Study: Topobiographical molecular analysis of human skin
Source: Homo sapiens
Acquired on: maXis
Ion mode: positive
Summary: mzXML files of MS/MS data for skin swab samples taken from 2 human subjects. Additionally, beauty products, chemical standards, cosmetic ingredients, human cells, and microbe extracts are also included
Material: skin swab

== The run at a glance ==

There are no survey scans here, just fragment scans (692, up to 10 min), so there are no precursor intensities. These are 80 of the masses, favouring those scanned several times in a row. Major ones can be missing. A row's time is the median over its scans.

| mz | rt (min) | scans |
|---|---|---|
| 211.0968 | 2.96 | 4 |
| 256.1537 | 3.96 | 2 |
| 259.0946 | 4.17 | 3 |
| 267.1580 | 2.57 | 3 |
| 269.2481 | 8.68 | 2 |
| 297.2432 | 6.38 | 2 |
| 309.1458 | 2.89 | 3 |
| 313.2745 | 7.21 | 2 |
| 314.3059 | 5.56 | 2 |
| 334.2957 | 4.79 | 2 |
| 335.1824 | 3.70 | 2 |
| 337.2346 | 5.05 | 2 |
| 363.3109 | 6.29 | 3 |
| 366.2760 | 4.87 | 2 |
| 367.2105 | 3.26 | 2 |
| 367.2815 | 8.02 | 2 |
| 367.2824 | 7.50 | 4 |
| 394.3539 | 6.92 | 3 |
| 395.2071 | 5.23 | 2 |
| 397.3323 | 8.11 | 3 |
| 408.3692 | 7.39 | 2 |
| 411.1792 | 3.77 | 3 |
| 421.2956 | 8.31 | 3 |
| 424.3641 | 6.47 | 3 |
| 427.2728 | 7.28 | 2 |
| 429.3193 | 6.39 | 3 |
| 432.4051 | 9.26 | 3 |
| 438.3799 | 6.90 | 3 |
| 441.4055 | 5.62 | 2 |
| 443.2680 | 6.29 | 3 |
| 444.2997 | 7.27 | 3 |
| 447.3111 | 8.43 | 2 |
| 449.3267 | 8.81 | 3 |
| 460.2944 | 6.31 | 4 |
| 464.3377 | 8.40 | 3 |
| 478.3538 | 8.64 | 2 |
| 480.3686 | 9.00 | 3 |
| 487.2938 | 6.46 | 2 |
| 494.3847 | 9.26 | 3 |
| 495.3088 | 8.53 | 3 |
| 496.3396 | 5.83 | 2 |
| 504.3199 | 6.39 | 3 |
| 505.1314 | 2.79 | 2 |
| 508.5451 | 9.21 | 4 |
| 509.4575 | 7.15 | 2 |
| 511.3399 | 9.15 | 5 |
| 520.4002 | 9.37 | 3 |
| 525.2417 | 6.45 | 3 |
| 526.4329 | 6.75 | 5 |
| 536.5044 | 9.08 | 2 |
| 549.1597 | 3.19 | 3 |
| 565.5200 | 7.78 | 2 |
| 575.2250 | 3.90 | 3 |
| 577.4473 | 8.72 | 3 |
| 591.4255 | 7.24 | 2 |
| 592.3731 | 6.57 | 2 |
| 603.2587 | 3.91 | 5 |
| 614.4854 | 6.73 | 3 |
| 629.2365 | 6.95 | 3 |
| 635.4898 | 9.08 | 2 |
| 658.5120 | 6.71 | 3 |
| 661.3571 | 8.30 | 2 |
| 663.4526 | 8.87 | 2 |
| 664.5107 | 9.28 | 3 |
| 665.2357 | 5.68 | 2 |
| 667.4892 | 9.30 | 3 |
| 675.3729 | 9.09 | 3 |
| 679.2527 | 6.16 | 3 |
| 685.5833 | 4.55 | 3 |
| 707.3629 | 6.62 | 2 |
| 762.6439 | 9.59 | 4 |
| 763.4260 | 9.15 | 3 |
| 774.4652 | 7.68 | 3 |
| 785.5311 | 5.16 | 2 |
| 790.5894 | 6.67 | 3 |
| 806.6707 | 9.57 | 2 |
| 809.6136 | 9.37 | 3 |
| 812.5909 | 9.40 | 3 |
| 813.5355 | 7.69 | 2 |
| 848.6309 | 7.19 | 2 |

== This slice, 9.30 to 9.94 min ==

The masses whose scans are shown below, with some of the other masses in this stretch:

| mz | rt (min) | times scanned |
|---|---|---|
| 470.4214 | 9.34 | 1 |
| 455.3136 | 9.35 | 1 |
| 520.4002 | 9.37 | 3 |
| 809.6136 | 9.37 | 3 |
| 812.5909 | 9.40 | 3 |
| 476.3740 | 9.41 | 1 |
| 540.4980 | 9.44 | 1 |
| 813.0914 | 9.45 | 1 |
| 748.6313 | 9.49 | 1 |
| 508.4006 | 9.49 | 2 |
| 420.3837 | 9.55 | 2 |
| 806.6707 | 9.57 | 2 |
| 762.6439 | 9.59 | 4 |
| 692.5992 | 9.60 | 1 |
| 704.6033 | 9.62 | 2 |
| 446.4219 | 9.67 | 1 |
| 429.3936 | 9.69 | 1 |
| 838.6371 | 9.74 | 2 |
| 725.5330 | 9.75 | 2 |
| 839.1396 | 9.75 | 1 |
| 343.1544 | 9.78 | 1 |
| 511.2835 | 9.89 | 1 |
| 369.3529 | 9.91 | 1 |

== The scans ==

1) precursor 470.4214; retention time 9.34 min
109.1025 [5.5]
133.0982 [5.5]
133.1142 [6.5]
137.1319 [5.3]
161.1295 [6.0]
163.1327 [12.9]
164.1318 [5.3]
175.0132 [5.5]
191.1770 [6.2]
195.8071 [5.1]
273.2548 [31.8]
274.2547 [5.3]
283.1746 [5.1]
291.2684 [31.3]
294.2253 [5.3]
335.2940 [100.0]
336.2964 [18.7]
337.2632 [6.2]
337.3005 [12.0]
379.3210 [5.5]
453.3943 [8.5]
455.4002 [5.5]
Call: Assigned ions: 453.3943 C28H53O4+, 191.1770 C14H23+, 163.1327 C8H19O3+, 137.1319 C10H17+, 109.1025 C8H13+. Ion formula probably C28H56NO4+. Some main peaks are unassigned, so the spectrum may be mixed.

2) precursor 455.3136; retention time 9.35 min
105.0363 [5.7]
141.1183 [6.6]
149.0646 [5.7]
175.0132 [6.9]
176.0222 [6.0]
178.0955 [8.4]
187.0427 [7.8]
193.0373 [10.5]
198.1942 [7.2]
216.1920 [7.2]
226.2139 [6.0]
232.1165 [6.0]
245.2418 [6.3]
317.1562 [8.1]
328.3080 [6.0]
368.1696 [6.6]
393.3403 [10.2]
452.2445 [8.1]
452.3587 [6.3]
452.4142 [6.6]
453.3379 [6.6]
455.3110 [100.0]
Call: Ion formula probably C27H44NaO4+. Another ion of the same compound would help confirm this.

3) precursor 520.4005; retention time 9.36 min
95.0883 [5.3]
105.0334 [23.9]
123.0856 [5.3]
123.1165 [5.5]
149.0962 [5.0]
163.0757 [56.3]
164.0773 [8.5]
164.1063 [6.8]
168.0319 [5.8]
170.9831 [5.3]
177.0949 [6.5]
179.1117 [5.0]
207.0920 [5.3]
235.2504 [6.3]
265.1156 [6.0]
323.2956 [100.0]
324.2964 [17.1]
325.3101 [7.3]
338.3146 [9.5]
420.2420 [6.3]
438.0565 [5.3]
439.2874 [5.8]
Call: Assigned product ions: 325.3101 C21H41O2+, 323.2956 C21H39O2+, 163.0757 C10H11O2+, 105.0334 C7H5O+. Ion formula probably C31H54NO5+. Estimated probability 0.75.

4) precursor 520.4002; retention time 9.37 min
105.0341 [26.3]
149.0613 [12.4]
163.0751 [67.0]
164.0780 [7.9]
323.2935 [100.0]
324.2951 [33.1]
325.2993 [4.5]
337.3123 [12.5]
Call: Assigned product ions: 323.2935 C21H39O2+, 163.0751 C10H11O2+, 105.0341 C7H5O+. Likely formula C31H50O5 ([M+NH4]+, ion C31H54NO5+). Estimated probability 0.73.

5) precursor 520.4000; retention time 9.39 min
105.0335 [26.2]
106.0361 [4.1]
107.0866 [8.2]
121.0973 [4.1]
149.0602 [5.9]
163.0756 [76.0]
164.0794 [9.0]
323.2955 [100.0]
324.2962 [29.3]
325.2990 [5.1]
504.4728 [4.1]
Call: Assigned ions: 323.2955 C21H39O2+, 163.0756 C10H11O2+, 107.0866 C8H11+, 105.0335 C7H5O+. Likely formula C31H50O5 ([M+NH4]+, ion C31H54NO5+). Estimated probability 0.72.

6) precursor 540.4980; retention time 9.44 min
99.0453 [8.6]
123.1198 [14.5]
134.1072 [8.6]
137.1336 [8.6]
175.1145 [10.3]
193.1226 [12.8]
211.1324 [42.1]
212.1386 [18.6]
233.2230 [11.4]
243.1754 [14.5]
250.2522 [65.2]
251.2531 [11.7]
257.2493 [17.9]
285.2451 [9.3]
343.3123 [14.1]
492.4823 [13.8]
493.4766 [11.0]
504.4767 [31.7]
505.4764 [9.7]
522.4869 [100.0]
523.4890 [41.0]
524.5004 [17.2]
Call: Assigned product ions: 522.4869 C33H64NO3+, 250.2522 C17H32N+, 211.1324 C12H19O3+. Composition C33H66NO4+; not identified further. Estimated probability 0.92.

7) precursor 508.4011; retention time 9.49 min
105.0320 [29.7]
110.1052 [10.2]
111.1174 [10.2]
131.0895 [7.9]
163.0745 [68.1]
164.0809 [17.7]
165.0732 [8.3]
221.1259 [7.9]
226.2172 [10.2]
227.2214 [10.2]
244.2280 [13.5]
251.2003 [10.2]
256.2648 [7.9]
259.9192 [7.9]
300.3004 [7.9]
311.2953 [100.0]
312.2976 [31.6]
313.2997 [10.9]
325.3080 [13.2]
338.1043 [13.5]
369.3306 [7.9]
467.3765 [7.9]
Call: Fragments: 325.3080 C21H41O2+, 311.2953 C20H39O2+, 244.2280 C14H30NO2+, 163.0745 C10H11O2+, 111.1174 C8H15+, 105.0320 C7H5O+. Ion formula probably C30H54NO5+. Estimated probability 0.66.

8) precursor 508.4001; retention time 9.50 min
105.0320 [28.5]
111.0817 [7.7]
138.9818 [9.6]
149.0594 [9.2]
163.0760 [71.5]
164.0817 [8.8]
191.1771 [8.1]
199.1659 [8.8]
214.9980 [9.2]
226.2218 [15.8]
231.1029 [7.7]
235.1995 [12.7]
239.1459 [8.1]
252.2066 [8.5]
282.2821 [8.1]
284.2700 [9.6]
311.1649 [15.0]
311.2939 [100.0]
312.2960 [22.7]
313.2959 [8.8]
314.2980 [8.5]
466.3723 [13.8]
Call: Assigned product ions: 311.2939 C20H39O2+, 199.1659 C12H23O2+, 191.1771 C14H23+, 163.0760 C10H11O2+, 149.0594 C9H9O2+, 105.0320 C7H5O+. Ion formula probably C30H54NO5+. Estimated probability 0.66.

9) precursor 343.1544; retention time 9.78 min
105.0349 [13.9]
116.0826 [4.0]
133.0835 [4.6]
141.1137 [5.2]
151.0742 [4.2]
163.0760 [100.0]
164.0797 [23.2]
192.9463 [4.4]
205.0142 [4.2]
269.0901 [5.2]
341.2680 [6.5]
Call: [M+H]+ of C20H22O5; best candidate, uncertain: Di(propylene glycol) dibenzoate, CC(COCC(C)OC(=O)c1ccccc1)OC(=O)c1ccccc1. A better scan would help confirm this. Estimated probability 0.64.
Chance of each structure for C20H22O5 [M+H]+:
  Di(propylene glycol) dibenzoate, CC(COCC(C)OC(=O)c1ccccc1)OC(=O)c1ccccc1, p=0.64
  3-(3-benzoyloxypropoxy)propyl benzoate, O=C(OCCCOCCCOC(=O)c1ccccc1)c1ccccc1, p=0.03
  2-(2-benzoyloxypropoxy)propyl benzoate, CC(COC(=O)c1ccccc1)OCC(C)OC(=O)c1ccccc1, p=0.03
  something else, p=0.30

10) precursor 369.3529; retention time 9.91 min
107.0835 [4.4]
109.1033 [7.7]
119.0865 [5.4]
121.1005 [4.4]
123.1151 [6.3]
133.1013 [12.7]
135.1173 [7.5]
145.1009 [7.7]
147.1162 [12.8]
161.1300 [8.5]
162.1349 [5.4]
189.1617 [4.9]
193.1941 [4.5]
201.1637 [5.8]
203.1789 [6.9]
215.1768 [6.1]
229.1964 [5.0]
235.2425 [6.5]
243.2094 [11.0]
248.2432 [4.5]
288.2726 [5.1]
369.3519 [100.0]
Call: Fragments: 243.2094 C18H27+, 147.1162 C11H15+, 133.1013 C10H13+. Composition C27H45+; not identified further. Estimated probability 0.97.

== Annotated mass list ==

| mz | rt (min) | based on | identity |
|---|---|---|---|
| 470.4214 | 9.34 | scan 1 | tentatively C28H56NO4+ (the spectrum may be mixed) |
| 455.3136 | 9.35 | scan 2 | tentatively C27H44NaO4+ |
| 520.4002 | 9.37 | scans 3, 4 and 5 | probably C31H50O5 [M+NH4]+ |
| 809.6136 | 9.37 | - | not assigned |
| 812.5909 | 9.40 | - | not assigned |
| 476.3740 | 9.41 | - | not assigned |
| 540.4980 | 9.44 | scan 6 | C33H66NO4+ |
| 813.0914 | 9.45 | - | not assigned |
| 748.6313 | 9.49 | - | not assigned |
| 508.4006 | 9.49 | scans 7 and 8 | tentatively C30H54NO5+ |
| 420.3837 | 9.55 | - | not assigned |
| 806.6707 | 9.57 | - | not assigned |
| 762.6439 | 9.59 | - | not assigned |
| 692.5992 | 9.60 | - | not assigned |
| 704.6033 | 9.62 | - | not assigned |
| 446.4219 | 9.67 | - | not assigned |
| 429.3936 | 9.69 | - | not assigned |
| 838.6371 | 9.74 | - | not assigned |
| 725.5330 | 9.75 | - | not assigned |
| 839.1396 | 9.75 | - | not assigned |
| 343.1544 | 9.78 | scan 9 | tentatively Di(propylene glycol) dibenzoate, C20H22O5 [M+H]+, usually a lab contaminant |
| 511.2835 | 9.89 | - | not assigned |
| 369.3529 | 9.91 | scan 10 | C27H45+ |